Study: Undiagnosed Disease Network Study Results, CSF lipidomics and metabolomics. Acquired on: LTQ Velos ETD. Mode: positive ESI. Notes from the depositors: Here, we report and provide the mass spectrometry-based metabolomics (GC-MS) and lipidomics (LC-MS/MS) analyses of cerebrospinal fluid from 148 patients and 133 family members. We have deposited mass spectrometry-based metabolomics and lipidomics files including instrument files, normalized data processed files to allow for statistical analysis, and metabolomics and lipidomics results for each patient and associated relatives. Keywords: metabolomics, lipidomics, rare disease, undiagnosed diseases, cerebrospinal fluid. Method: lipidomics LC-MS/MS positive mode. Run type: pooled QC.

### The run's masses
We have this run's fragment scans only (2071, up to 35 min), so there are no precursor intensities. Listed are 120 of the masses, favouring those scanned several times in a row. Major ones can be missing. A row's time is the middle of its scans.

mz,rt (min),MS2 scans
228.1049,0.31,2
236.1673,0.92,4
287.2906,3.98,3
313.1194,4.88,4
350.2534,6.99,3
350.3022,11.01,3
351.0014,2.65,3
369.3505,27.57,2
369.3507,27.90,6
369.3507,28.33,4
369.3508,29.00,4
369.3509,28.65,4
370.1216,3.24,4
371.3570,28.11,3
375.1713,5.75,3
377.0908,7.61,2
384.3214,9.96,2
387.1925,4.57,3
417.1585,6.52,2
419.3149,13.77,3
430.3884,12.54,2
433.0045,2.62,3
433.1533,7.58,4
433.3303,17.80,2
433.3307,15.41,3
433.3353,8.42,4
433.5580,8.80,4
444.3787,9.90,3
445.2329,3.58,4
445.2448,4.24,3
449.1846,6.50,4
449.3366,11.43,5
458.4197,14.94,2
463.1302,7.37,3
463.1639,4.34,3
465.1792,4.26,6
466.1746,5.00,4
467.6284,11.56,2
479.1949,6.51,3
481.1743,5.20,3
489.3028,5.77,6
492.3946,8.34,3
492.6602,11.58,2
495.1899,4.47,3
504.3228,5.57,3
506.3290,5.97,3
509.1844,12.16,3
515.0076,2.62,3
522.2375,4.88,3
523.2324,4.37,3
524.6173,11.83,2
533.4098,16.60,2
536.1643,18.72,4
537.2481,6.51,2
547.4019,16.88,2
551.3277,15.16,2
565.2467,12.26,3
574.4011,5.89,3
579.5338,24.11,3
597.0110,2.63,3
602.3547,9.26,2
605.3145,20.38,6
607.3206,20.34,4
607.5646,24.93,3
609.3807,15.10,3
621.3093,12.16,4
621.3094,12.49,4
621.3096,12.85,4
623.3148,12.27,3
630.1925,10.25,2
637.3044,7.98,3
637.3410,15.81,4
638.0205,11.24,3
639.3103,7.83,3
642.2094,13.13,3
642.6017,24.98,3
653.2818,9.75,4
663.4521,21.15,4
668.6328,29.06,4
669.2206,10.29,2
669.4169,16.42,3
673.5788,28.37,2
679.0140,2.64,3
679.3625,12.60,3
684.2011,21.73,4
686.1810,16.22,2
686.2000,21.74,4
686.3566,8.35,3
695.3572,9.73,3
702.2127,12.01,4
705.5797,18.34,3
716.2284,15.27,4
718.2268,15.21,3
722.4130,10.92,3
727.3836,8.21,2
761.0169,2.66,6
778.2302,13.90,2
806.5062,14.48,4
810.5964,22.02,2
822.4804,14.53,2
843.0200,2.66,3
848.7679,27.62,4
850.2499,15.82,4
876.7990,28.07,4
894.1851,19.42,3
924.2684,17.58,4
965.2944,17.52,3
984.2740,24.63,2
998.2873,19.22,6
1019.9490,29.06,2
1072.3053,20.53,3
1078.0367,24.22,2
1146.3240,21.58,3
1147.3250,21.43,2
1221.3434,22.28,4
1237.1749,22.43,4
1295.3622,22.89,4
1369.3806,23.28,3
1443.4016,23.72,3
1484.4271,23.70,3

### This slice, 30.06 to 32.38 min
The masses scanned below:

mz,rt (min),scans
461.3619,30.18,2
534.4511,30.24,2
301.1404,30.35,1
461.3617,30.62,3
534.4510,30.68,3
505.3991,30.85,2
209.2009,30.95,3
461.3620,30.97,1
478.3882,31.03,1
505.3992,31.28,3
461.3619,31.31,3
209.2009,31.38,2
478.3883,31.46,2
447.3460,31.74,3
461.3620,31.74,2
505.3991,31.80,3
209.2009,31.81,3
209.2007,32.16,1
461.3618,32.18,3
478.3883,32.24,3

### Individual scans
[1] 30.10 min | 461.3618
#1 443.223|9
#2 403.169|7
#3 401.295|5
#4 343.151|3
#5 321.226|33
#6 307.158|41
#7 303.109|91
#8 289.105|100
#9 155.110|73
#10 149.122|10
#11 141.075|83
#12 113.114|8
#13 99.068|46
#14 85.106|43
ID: Ion formula probably C29H49O4+. This ion alone may not settle the call. Much of the strong signal is not assigned to this ion.

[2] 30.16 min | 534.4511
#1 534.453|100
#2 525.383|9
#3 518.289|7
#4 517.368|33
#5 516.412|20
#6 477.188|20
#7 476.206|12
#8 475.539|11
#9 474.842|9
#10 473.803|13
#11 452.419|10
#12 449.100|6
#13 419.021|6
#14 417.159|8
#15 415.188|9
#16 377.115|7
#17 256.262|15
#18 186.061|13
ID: Ion formula probably C33H60NO4+. This scan alone may not settle the call.

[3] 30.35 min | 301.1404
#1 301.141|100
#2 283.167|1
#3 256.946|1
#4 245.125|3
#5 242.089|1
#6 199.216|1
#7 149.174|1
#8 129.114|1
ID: The ion is C16H22NaO4+. This ion alone may not settle the call.

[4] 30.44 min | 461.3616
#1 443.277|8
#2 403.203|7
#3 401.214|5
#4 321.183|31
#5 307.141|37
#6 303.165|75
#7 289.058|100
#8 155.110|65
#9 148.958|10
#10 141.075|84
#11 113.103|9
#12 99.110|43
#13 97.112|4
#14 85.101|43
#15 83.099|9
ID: Ion formula probably C29H49O4+. This ion alone may not settle the call. Much of the strong signal is not assigned to this ion.

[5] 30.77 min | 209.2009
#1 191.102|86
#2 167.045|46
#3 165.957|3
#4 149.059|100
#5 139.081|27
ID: The ion is C13H25N2+. This scan alone may not settle the call. Much of the strong signal is not assigned to this ion.

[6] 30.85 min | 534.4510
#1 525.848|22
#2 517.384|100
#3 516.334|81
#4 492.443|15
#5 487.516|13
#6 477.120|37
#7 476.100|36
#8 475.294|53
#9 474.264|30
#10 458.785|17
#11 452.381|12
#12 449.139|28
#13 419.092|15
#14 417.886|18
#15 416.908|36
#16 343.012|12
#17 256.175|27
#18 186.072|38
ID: Ion formula probably C33H60NO4+. This scan alone may not settle the call.

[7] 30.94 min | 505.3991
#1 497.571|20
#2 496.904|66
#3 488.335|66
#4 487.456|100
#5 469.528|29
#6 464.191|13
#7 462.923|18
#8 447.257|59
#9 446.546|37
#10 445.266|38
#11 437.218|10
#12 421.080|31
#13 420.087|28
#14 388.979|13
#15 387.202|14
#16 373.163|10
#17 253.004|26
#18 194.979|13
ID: Ion formula probably C30H53N2O4+. This scan alone may not settle the call. Much of the strong signal is not assigned to this ion.

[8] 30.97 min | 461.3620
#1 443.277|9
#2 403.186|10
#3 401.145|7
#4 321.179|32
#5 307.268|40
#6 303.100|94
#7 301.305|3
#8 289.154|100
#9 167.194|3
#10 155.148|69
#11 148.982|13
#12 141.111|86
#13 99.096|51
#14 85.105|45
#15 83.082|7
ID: Ion formula probably C29H49O4+. This ion alone may not settle the call. Much of the strong signal is not assigned to this ion.

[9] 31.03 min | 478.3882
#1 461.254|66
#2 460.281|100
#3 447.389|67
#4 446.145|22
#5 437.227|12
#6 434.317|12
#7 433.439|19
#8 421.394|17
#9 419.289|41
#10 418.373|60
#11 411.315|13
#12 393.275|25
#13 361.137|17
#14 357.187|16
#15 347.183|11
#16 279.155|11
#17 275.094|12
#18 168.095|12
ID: Ion formula probably C29H52NO4+. This scan alone may not settle the call. Much of the strong signal is not assigned to this ion.

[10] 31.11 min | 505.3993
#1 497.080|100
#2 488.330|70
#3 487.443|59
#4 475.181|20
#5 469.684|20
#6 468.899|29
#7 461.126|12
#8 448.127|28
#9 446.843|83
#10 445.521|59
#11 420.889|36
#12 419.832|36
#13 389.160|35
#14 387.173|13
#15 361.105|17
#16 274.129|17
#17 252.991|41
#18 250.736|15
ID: Ion formula probably C30H53N2O4+. This scan alone may not settle the call. Much of the strong signal is not assigned to this ion.

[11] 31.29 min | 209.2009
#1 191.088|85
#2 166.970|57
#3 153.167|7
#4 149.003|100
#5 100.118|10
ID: Ion formula probably C13H25N2+. This scan alone may not settle the call. Much of the strong signal is not assigned to this ion.

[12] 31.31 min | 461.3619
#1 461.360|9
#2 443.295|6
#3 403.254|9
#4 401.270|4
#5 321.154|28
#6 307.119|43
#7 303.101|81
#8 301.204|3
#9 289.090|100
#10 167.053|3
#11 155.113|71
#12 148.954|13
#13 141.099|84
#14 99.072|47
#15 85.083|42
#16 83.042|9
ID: Ion formula probably C29H49O4+. This ion alone may not settle the call. Much of the strong signal is not assigned to this ion.

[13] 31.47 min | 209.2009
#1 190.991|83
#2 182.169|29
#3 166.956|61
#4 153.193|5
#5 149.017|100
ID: Ion formula probably C13H25N2+. This scan alone may not settle the call. Much of the strong signal is not assigned to this ion.

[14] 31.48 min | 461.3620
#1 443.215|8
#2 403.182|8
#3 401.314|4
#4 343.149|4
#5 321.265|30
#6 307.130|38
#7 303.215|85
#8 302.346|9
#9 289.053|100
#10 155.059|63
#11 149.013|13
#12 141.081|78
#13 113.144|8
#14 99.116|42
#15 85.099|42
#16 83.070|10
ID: Ion formula probably C29H49O4+. This ion alone may not settle the call. Much of the strong signal is not assigned to this ion.

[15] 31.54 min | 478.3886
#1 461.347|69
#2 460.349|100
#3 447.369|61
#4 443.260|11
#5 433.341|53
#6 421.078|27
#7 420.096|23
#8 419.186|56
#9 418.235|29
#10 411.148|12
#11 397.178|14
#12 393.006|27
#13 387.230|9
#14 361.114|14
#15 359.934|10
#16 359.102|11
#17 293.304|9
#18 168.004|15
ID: Ion formula probably C29H52NO4+.

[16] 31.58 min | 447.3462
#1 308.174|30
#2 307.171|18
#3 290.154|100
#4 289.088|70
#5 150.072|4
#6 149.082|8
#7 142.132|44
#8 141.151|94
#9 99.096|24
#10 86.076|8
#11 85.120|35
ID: Ion formula probably C28H47O4+. This scan alone may not settle the call. Much of the strong signal is not assigned to this ion.

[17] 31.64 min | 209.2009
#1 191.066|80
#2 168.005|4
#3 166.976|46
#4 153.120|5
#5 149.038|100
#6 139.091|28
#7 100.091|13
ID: Ion formula probably C13H25N2+. This scan alone may not settle the call. Much of the strong signal is not assigned to this ion.

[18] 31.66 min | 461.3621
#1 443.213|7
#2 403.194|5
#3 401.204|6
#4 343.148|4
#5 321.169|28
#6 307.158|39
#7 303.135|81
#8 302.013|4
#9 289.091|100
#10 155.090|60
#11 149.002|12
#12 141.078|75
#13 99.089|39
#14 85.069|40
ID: Ion formula probably C29H49O4+. This ion alone may not settle the call. Much of the strong signal is not assigned to this ion.

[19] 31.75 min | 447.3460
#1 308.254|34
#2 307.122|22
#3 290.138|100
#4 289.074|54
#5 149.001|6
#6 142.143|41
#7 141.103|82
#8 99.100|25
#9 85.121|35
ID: Ion formula probably C28H47O4+. This scan alone may not settle the call. Much of the strong signal is not assigned to this ion.

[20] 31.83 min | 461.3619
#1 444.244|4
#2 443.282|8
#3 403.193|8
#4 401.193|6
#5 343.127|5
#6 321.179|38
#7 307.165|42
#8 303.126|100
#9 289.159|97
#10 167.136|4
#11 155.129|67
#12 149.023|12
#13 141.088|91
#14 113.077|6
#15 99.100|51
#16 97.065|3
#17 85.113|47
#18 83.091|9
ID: Ion formula probably C29H49O4+. This ion alone may not settle the call. Much of the strong signal is not assigned to this ion.

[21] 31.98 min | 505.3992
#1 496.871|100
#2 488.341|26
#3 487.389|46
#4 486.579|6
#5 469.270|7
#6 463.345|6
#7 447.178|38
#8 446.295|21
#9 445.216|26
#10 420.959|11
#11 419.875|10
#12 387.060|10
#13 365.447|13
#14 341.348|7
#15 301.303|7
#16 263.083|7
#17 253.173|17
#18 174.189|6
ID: Ion formula probably C30H53N2O4+. This scan alone may not settle the call. Much of the strong signal is not assigned to this ion.

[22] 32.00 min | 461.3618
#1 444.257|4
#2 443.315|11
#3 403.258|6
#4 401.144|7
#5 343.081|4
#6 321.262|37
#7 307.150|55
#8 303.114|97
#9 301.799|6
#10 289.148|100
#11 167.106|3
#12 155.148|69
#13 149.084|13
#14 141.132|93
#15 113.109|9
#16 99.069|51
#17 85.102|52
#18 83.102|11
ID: Ion formula probably C29H49O4+. This ion alone may not settle the call. Much of the strong signal is not assigned to this ion.

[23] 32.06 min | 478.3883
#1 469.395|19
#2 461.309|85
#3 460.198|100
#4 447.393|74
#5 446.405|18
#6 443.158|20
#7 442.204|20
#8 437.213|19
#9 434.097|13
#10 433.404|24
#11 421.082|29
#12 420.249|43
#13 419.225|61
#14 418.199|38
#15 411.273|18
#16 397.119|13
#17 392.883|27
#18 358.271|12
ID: Ion formula probably C29H52NO4+. Much of the strong signal is not assigned to this ion.

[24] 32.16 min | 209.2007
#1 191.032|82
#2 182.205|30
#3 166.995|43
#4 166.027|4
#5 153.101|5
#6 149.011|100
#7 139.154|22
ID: Ion formula probably C13H25N2+. This scan alone may not settle the call. Much of the strong signal is not assigned to this ion.

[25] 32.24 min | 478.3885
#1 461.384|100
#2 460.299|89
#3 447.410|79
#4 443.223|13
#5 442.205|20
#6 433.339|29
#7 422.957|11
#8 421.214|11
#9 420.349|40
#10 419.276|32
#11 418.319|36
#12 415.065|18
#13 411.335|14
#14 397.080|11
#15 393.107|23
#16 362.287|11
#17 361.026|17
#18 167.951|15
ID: Ion formula probably C29H52NO4+.

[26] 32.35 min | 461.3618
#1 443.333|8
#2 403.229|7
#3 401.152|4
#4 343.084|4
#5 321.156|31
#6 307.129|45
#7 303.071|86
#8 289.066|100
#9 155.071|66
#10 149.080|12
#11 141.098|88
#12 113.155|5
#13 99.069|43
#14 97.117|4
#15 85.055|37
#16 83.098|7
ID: Ion formula probably C29H49O4+. This ion alone may not settle the call. Much of the strong signal is not assigned to this ion.

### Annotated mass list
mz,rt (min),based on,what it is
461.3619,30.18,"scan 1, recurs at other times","tentatively C29H49O4+ (the spectrum may be mixed) (perhaps background, or a peak's tail)"
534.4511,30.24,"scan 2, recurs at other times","tentatively C33H60NO4+ (perhaps background, or a peak's tail)"
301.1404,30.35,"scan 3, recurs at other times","probably C16H22NaO4+ (perhaps background, or a peak's tail)"
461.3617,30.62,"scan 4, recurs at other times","tentatively C29H49O4+ (the spectrum may be mixed) (perhaps background, or a peak's tail)"
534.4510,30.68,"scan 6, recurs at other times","tentatively C33H60NO4+ (perhaps background, or a peak's tail)"
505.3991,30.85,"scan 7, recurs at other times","tentatively C30H53N2O4+ (the spectrum may be mixed) (perhaps background, or a peak's tail)"
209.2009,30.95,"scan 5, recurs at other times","probably C13H25N2+ (the spectrum may be mixed) (perhaps background, or a peak's tail)"
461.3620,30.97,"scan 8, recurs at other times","tentatively C29H49O4+ (the spectrum may be mixed) (perhaps background, or a peak's tail)"
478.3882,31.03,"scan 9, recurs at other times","tentatively C29H52NO4+ (the spectrum may be mixed) (perhaps background, or a peak's tail)"
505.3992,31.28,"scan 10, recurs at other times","tentatively C30H53N2O4+ (the spectrum may be mixed) (perhaps background, or a peak's tail)"
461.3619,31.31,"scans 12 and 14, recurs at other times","tentatively C29H49O4+ (the spectrum may be mixed) (perhaps background, or a peak's tail)"
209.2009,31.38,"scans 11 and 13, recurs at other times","tentatively C13H25N2+ (the spectrum may be mixed) (perhaps background, or a peak's tail)"
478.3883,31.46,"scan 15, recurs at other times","tentatively C29H52NO4+ (perhaps background, or a peak's tail)"
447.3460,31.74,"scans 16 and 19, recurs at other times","tentatively C28H47O4+ (the spectrum may be mixed) (perhaps background, or a peak's tail)"
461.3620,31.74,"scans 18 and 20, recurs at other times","tentatively C29H49O4+ (the spectrum may be mixed) (perhaps background, or a peak's tail)"
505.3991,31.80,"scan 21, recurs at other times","tentatively C30H53N2O4+ (the spectrum may be mixed) (perhaps background, or a peak's tail)"
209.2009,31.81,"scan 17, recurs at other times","tentatively C13H25N2+ (the spectrum may be mixed) (perhaps background, or a peak's tail)"
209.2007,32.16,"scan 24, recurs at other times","tentatively C13H25N2+ (the spectrum may be mixed) (perhaps background, or a peak's tail)"
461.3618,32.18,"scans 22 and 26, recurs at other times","tentatively C29H49O4+ (the spectrum may be mixed) (perhaps background, or a peak's tail)"
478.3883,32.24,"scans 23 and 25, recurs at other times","tentatively C29H52NO4+ (the spectrum may be mixed) (perhaps background, or a peak's tail)"